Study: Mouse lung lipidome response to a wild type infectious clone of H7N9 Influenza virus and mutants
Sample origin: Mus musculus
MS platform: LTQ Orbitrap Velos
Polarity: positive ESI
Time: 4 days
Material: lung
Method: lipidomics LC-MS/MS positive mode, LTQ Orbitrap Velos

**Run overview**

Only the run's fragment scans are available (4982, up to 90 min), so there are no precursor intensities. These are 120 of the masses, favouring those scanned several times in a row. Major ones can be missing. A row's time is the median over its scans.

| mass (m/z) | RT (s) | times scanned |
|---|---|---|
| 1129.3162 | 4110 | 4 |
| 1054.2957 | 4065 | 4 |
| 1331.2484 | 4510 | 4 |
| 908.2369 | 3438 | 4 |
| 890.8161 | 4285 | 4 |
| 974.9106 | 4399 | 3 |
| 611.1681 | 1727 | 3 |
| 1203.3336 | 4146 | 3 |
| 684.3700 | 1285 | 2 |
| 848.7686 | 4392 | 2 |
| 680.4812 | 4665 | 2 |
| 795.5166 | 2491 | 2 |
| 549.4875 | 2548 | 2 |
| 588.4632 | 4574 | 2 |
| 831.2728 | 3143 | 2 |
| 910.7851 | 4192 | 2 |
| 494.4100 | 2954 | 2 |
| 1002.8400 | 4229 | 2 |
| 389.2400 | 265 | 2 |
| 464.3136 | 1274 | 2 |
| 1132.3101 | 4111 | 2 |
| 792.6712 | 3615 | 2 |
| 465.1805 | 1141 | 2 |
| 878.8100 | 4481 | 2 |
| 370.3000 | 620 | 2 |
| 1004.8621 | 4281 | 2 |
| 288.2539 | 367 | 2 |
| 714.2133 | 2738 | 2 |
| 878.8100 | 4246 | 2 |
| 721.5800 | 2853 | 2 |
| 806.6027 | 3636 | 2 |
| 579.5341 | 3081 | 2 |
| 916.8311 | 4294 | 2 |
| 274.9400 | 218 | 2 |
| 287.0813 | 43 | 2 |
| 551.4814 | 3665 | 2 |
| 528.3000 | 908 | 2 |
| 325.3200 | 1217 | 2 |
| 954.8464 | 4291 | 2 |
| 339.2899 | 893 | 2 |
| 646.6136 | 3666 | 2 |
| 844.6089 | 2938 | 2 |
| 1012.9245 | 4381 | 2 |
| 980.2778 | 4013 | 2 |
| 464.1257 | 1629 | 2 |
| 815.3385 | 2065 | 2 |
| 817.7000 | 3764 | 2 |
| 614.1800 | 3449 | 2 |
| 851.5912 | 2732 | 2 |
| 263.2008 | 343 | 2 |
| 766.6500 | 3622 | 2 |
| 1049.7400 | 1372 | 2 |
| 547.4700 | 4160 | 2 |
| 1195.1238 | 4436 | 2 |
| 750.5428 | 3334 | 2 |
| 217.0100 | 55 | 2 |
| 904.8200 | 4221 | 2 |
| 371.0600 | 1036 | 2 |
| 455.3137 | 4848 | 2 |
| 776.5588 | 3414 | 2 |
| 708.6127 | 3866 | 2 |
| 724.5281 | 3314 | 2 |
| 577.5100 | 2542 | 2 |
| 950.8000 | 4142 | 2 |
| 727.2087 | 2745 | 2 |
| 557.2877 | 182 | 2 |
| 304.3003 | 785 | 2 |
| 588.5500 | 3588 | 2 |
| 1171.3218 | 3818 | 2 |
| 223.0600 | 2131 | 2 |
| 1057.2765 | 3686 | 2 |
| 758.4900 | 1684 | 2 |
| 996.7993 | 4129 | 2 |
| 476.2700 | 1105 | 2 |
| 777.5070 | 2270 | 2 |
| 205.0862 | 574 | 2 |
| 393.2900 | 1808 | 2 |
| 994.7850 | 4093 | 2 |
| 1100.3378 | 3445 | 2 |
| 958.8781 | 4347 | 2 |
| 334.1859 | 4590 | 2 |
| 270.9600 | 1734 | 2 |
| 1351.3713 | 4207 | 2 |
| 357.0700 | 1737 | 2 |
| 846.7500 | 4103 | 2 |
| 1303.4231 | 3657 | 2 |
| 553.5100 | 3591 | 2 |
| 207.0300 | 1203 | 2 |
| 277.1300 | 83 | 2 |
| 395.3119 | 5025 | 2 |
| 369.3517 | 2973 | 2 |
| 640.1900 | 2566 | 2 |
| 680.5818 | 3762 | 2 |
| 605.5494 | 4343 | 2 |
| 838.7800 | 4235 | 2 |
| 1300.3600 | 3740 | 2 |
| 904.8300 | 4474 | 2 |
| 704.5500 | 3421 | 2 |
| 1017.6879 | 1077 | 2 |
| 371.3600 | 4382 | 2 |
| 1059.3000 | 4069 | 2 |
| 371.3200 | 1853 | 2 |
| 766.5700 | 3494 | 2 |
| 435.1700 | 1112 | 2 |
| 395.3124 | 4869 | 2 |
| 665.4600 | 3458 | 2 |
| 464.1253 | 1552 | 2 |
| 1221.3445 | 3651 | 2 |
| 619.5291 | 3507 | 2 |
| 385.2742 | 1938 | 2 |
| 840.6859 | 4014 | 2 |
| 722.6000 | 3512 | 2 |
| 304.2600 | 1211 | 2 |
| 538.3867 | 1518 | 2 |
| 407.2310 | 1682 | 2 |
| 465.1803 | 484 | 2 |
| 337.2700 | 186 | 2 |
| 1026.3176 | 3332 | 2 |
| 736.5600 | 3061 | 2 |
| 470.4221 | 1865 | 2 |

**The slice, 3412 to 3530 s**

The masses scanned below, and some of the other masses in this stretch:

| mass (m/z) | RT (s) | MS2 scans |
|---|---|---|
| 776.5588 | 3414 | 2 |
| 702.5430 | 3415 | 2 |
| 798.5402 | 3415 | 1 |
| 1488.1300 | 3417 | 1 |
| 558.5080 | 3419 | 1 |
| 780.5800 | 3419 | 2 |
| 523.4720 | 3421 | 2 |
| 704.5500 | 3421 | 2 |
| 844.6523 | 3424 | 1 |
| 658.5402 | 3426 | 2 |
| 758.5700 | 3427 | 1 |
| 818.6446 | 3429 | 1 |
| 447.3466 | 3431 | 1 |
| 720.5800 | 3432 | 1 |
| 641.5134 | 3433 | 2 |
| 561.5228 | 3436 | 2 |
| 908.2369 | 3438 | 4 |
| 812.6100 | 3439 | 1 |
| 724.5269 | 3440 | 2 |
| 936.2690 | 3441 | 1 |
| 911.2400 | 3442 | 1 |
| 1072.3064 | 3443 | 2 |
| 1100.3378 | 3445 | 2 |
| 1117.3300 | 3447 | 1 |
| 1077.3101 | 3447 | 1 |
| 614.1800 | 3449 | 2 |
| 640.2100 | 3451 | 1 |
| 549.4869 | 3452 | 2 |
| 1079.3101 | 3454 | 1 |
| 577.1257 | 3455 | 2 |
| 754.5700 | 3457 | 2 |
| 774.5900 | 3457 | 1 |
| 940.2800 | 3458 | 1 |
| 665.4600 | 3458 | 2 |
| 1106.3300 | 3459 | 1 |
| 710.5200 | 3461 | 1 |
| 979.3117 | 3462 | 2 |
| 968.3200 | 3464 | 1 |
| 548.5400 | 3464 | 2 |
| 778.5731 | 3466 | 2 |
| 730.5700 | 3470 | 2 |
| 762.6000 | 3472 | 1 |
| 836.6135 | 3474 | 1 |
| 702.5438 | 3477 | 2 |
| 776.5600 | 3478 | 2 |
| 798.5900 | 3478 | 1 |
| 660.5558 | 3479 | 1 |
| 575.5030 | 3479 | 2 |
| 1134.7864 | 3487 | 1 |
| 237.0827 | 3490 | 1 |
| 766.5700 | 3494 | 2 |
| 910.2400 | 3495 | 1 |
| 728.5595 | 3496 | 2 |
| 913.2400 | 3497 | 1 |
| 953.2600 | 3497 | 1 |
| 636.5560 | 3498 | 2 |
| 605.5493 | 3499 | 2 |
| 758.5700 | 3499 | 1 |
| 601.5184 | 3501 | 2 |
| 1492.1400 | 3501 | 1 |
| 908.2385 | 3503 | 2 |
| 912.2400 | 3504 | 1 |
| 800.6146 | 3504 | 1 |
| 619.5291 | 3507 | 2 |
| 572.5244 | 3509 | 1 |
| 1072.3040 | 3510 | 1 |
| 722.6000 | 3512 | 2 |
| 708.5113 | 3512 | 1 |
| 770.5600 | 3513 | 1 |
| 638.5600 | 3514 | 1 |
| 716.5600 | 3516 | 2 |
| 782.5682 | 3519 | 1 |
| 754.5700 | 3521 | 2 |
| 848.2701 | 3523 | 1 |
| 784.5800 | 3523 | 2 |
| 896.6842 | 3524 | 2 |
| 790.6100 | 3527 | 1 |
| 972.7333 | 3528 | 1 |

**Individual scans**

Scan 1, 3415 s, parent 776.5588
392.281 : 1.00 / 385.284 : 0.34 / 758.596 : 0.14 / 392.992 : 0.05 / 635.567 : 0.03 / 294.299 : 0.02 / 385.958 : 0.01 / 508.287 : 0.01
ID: Tentative composition C45H79NO7P+.
Fragment ions: 392.281 = C23H38NO4+

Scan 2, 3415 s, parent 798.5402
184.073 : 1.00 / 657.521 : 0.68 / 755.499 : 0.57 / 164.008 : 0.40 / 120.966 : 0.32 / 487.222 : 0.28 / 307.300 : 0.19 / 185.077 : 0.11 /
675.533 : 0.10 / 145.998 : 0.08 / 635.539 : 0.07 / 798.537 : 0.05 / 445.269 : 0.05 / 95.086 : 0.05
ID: Ion formula C45H78NNaO7P+; adduct and structure open. Class: Glycerophospholipids.
Fragment ions: 95.086 = C7H11+ | 145.998 = C2H6NNaO3P+ | 164.008 = C2H8NNaO4P+ | 307.300 = C21H39O+ | 445.269 = C21H43NaO6P+ | 487.222 = C25H37NaO6P+ | 755.499 = C43H73NaO7P+ (loss of C2H5N) | 798.537 = C45H78NNaO7P+ precursor

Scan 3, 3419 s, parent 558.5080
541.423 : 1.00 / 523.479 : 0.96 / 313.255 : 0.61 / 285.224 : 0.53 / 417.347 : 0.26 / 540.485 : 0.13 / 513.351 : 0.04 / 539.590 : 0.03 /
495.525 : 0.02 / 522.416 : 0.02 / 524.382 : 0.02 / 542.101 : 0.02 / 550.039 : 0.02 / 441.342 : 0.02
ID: Tentative composition C33H68NO5+. This scan alone may not settle the call. Much of the strong signal is not assigned to this ion.

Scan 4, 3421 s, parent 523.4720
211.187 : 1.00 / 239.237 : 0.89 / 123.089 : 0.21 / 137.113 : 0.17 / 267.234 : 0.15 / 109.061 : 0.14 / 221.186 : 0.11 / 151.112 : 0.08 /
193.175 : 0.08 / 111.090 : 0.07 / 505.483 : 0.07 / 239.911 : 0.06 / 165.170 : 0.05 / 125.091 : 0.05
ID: Ion formula C33H63O4+; adduct and structure open. This scan alone may not settle the call.

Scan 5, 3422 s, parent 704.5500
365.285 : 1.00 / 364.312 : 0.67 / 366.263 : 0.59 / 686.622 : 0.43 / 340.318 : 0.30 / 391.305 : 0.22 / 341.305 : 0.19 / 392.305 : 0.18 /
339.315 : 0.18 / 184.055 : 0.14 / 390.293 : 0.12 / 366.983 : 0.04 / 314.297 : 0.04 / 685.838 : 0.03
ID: Tentative composition C39H77NO7P+. The selected precursor is its M+2 isotope peak.

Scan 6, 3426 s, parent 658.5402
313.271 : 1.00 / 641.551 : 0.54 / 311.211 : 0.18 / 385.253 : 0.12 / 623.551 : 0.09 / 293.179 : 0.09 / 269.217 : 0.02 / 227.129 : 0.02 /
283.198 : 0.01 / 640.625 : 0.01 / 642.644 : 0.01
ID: Ion formula C41H72NO5+; adduct and structure open. This scan alone may not settle the call.

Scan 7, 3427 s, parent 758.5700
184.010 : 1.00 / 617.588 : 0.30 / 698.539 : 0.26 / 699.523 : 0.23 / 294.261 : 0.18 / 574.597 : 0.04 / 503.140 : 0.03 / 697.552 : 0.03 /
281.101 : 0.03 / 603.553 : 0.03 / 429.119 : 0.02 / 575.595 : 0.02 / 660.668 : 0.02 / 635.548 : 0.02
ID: Tentative composition C42H81NO8P+. This scan alone may not settle the call.

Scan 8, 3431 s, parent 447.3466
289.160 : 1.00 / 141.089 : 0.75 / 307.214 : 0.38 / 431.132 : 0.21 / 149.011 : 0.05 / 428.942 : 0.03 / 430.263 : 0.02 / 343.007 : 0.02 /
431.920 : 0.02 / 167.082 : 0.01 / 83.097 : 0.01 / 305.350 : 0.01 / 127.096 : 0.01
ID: Tentative composition C28H47O4+. This scan alone may not settle the call. Much of the strong signal is not assigned to this ion.

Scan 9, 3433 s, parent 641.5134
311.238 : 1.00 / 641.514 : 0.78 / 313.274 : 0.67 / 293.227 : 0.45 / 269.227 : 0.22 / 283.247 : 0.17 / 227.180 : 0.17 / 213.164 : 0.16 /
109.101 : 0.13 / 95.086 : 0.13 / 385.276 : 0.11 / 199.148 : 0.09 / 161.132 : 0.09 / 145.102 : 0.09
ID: Tentative composition C41H69O5+.
Fragment ions: 95.086 = C7H11+ | 109.101 = C8H13+ | 145.102 = C11H13+ | 161.132 = C12H17+ | 199.148 = C15H19+ | 213.164 = C16H21+ | 227.180 = C17H23+ | 269.227 = C20H29+ | 293.227 = C22H29+ | 311.238 = C22H31O+ | 313.274 = C19H37O3+ | 385.276 = C25H37O3+ | 641.514 = C41H69O5+ precursor

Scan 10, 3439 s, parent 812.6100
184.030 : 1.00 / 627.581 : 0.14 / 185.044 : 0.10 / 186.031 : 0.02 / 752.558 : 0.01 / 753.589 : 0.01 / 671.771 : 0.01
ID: Tentative composition C46H85NO8P+. The selected precursor is its M+2 isotope peak.

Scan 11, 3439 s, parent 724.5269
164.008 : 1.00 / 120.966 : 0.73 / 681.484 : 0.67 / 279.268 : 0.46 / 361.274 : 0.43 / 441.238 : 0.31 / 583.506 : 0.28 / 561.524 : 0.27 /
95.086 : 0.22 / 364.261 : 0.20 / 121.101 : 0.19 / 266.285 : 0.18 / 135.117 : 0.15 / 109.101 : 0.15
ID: Ion formula C39H76NNaO7P+; adduct and structure open. Class: Glycerophospholipids.
Fragment ions: 95.086 = C7H11+ | 109.101 = C8H13+ | 121.101 = C9H13+ | 135.117 = C10H15+ | 164.008 = C2H8NNaO4P+ | 266.285 = C18H36N+ | 279.268 = C19H35O+ | 361.274 = C23H37O3+ | 441.238 = C21H39NaO6P+ | 583.506 = C37H68NaO3+ | 681.484 = C37H71NaO7P+ (loss of C2H5N)

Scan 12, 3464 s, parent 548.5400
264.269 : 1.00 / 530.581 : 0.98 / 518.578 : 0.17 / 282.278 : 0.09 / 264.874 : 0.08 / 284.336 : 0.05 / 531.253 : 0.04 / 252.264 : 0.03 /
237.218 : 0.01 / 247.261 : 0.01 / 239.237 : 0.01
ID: The fragments point to ceramide: Cer 18:1;O2/18:0, C36H71NO3, [M+H-H2O]+.
Fragment ions: 264.269 = C18H34N+ | 282.278 = C18H36NO+

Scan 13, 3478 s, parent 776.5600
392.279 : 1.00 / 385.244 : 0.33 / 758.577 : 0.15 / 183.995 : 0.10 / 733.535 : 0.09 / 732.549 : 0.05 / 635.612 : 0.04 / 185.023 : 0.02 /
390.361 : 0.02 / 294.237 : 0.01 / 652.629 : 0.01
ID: Ion formula C45H79NO7P+; adduct and structure open. Class: Glycerophospholipids. This scan alone may not settle the call.
Fragment ions: 392.279 = C23H38NO4+

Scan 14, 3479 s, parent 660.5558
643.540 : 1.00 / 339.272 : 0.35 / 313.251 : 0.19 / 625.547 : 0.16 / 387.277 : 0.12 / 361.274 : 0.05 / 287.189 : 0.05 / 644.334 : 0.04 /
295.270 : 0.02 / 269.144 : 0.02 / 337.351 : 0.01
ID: Tentative composition C41H74NO5+. This scan alone may not settle the call. Much of the strong signal is not assigned to this ion.

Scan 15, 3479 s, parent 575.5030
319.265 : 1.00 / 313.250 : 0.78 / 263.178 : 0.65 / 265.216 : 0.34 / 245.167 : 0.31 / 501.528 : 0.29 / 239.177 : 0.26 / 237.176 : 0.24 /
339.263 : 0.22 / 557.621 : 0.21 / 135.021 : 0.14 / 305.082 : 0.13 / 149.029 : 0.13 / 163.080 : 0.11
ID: Tentative composition C37H67O4+.

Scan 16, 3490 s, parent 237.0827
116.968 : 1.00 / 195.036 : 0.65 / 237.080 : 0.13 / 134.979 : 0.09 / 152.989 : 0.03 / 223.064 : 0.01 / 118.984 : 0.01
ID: Reads as inorganic or metal-containing ion.

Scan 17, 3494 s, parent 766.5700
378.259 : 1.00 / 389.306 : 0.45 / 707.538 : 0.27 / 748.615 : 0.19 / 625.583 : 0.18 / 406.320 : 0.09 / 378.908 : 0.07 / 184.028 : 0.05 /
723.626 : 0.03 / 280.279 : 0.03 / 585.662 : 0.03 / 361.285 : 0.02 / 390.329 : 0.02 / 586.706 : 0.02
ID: Tentative composition C44H81NO7P+. This scan alone may not settle the call.

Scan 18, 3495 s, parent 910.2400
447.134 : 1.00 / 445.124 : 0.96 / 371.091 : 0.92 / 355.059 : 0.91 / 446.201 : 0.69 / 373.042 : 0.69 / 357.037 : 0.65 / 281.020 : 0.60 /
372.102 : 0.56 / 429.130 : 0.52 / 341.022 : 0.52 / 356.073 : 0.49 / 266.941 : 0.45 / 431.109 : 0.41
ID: Reads as siloxane background ion. This scan alone may not settle the call.

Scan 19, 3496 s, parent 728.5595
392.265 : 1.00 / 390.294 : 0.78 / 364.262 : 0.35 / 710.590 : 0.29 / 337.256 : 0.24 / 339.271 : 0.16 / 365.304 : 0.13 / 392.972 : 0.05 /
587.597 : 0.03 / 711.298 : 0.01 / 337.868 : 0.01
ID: Ion formula C41H79NO7P+; adduct and structure open. This scan alone may not settle the call.

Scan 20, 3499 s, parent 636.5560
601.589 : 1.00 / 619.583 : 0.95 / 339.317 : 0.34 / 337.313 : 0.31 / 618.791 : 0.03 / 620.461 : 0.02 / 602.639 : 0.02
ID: Reads as inorganic or metal-containing ion.

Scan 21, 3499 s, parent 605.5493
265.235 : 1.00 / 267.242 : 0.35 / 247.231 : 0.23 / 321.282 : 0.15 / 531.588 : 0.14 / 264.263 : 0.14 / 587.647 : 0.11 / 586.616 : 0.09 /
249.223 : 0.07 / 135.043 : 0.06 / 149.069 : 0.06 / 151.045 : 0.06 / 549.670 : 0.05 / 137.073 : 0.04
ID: Ion formula C39H73O4+; adduct and structure open. This scan alone may not settle the call.

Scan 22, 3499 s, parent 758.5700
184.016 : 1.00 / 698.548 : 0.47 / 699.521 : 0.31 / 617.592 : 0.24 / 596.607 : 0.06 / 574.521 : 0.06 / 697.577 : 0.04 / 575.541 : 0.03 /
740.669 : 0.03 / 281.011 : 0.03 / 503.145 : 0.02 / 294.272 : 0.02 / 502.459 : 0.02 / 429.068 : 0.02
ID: Tentatively the lipid PC 34:2 (C42H80NO8P, [M+H]+). This scan alone may not settle the call.
Fragment ions: 184.016 = C7H7NO3P+ | 574.521 = C37H68NO3+ | 698.548 = C40H77NO6P+ (loss of C2H4O2) | 699.521 = C39H74NO7P+•

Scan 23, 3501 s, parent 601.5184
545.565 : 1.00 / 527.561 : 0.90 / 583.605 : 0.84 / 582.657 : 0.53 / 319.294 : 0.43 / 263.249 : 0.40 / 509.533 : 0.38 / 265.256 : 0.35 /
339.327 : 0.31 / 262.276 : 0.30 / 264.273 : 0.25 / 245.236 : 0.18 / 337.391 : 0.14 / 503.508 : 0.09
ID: Tentative composition C39H69O4+. This scan alone may not settle the call. Much of the strong signal is not assigned to this ion.

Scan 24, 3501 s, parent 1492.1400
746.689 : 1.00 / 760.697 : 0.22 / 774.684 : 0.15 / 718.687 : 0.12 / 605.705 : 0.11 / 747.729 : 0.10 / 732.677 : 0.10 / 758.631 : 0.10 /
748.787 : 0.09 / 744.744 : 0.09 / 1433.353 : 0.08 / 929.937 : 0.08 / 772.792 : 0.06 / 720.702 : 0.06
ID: Tentative composition C82H161N2O16P2+. Another ion of the same compound would help confirm this. Much of the strong signal is not assigned to this ion.

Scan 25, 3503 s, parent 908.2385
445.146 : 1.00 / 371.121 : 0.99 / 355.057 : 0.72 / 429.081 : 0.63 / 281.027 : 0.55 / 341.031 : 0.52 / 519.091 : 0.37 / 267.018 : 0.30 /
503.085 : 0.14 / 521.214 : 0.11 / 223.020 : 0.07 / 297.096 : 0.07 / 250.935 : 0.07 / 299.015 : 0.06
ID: Reads as siloxane background ion. This scan alone may not settle the call.

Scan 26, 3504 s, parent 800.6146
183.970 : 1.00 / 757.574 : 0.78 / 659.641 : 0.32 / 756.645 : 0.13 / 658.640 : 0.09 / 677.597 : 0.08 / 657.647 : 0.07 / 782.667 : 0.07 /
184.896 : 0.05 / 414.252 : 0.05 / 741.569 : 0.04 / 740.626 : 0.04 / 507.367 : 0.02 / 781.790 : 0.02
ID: Tentative composition C45H87NO8P+. This scan alone may not settle the call. Much of the strong signal is not assigned to this ion.

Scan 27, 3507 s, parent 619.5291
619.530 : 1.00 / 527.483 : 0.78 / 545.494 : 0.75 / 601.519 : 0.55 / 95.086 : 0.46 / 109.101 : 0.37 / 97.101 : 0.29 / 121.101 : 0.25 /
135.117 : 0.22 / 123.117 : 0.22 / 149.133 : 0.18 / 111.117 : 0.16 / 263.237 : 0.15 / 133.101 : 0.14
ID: C39H71O5+; most likely C39H70O5 as [M+H]+. No structure assigned.
Fragment ions: 95.086 = C7H11+ | 97.101 = C7H13+ | 109.101 = C8H13+ | 111.117 = C8H15+ | 121.101 = C9H13+ | 123.117 = C9H15+ | 133.101 = C10H13+ | 135.117 = C10H15+ | 149.133 = C11H17+ | 263.237 = C18H31O+ | 527.483 = C36H63O2+ (loss of C3H8O3) | 545.494 = C36H65O3+ (loss of C3H6O2) | 601.519 = C39H69O4+ (loss of H2O) | 619.530 = C39H71O5+ precursor

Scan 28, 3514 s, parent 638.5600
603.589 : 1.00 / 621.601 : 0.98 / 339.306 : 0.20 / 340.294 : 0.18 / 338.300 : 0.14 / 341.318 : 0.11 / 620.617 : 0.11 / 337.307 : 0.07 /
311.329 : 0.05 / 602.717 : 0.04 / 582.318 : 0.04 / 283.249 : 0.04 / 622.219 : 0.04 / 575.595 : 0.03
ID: Reads as inorganic or metal-containing ion. This scan alone may not settle the call.

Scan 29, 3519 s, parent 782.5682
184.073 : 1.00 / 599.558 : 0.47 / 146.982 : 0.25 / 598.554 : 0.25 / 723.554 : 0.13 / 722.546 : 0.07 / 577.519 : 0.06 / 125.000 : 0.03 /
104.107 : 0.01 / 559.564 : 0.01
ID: Probably PC 36:4, C44H80NO8P, as [M+H]+. This scan alone may not settle the call.
Fragment ions: 184.073 = C5H15NO4P+ | 577.519 = C37H69O4+ | 722.546 = C42H77NO6P+ (loss of C2H4O2) | 723.554 = C42H78NO6P+•

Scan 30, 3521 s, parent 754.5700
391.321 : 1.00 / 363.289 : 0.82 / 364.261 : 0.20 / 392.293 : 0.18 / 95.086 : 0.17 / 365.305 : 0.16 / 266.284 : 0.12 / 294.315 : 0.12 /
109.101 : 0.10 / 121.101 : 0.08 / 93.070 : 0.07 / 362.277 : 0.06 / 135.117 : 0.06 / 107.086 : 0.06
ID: Ion formula C43H81NO7P+; adduct and structure open. Class: Glycerophospholipids.
Fragment ions: 93.070 = C7H9+ | 95.086 = C7H11+ | 107.086 = C8H11+ | 109.101 = C8H13+ | 121.101 = C9H13+ | 135.117 = C10H15+ | 266.284 = C18H36N+ | 294.315 = C20H40N+ | 363.289 = C23H39O3+ | 364.261 = C18H39NO4P+ | 365.305 = C23H41O3+ | 391.321 = C25H43O3+ | 392.293 = C20H43NO4P+

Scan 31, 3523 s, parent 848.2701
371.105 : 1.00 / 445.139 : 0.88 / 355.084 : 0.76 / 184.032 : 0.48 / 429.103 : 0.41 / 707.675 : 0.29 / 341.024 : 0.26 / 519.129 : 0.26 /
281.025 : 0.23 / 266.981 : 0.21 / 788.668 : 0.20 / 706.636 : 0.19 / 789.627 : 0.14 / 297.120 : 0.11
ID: Reads as siloxane background ion. This scan alone may not settle the call.

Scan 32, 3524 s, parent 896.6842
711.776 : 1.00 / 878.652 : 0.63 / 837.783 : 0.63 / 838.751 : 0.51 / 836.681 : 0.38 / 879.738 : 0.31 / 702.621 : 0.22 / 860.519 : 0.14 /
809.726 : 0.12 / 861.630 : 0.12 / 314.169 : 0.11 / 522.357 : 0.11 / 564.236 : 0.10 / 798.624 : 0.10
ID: Tentative composition C49H95NNaO11+. Another ion of the same compound would help confirm this. Much of the strong signal is not assigned to this ion.

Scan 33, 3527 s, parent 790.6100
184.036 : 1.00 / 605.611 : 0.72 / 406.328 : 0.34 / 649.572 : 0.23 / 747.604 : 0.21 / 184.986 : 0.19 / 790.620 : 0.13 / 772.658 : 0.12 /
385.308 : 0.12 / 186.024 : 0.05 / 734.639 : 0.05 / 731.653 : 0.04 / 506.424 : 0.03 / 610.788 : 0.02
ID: Tentative composition C45H86NNaO6P+. Another ion of the same compound would help confirm this.
Fragment ions: 385.308 = C24H42NaO2+ | 406.328 = C23H45NNaO3+ | 747.604 = C44H85NaO5P+ (loss of HNCO)

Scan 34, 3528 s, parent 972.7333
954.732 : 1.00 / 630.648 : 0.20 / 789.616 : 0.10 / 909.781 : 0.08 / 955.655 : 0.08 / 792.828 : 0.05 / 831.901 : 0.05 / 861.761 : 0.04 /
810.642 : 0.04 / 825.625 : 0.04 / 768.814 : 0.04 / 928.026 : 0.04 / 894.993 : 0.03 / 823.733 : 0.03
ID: Tentative composition C54H102NO13+.

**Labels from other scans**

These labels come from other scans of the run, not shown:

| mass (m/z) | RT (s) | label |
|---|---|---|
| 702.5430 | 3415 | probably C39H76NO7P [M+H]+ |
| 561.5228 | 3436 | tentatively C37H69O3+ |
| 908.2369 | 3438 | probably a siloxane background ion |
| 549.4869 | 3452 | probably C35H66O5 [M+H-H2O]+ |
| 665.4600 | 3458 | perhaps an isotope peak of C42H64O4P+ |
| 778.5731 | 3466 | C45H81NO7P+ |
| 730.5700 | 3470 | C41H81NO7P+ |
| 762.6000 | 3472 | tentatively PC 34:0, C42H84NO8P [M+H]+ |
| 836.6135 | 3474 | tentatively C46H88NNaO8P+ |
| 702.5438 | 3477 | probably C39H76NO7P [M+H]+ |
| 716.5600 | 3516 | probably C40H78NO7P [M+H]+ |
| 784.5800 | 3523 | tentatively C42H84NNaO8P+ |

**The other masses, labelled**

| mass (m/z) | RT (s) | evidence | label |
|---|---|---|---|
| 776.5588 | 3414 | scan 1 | tentatively C45H79NO7P+ |
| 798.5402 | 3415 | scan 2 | C45H78NNaO7P+ |
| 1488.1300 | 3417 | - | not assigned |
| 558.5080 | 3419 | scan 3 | tentatively C33H68NO5+ (the spectrum may be mixed) |
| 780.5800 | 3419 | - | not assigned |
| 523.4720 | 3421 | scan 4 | probably C33H63O4+ |
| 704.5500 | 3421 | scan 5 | perhaps an isotope peak of C39H77NO7P+ |
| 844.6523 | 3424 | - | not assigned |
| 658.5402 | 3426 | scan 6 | probably C41H72NO5+ |
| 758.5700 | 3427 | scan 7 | tentatively C42H81NO8P+ |
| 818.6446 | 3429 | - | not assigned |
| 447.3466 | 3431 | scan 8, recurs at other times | tentatively C28H47O4+ (the spectrum may be mixed) (perhaps background, or a peak's tail) |
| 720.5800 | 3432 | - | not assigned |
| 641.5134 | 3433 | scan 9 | tentatively C41H69O5+ |
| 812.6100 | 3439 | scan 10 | perhaps an isotope peak of C46H85NO8P+ |
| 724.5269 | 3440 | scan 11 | C39H76NNaO7P+ |
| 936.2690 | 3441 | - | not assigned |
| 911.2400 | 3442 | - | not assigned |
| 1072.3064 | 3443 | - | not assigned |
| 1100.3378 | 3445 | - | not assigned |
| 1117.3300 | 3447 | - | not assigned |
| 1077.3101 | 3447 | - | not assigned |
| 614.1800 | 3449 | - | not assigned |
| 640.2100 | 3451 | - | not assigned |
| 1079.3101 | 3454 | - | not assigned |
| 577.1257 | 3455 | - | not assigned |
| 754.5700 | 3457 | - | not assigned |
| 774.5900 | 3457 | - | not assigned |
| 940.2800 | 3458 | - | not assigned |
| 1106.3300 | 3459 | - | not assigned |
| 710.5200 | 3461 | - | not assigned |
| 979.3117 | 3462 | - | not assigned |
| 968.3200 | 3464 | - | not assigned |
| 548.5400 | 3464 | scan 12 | Cer 18:1;O2/18:0, C36H71NO3 [M+H-H2O]+ |
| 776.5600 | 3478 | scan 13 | probably C45H79NO7P+ |
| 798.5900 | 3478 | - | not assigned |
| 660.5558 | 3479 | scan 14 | tentatively C41H74NO5+ (the spectrum may be mixed) |
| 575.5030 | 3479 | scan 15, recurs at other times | tentatively C37H67O4+ (perhaps background, or a peak's tail) |
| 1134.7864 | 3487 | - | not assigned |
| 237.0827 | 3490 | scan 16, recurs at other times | probably an inorganic or metal-containing ion (perhaps background, or a peak's tail) |
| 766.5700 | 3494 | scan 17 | tentatively C44H81NO7P+ |
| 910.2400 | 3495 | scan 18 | probably a siloxane background ion |
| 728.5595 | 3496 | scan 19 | probably C41H79NO7P+ |
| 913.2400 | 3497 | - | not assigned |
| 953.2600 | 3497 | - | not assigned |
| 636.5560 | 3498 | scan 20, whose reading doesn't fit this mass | not assigned |
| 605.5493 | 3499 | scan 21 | probably C39H73O4+ |
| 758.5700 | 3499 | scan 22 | tentatively PC 34:2, C42H80NO8P [M+H]+ |
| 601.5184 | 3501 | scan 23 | tentatively C39H69O4+ (the spectrum may be mixed) |
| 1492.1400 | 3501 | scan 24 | tentatively C82H161N2O16P2+ (the spectrum may be mixed) |
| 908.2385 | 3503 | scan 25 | probably a siloxane background ion |
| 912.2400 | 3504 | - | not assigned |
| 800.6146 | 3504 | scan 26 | tentatively C45H87NO8P+ (the spectrum may be mixed) |
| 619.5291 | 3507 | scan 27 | probably C39H70O5 [M+H]+ |
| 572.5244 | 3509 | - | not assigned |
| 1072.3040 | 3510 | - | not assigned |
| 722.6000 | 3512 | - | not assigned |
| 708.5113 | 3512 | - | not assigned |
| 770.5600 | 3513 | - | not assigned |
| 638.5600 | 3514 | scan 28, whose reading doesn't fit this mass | not assigned |
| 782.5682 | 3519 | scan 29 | likely PC 36:4, C44H80NO8P [M+H]+ |
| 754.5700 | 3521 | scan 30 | C43H81NO7P+ |
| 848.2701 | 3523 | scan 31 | probably a siloxane background ion |
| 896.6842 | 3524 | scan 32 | tentatively C49H95NNaO11+ (the spectrum may be mixed) |
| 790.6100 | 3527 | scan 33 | tentatively C45H86NNaO6P+ |
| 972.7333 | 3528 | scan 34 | tentatively C54H102NO13+ |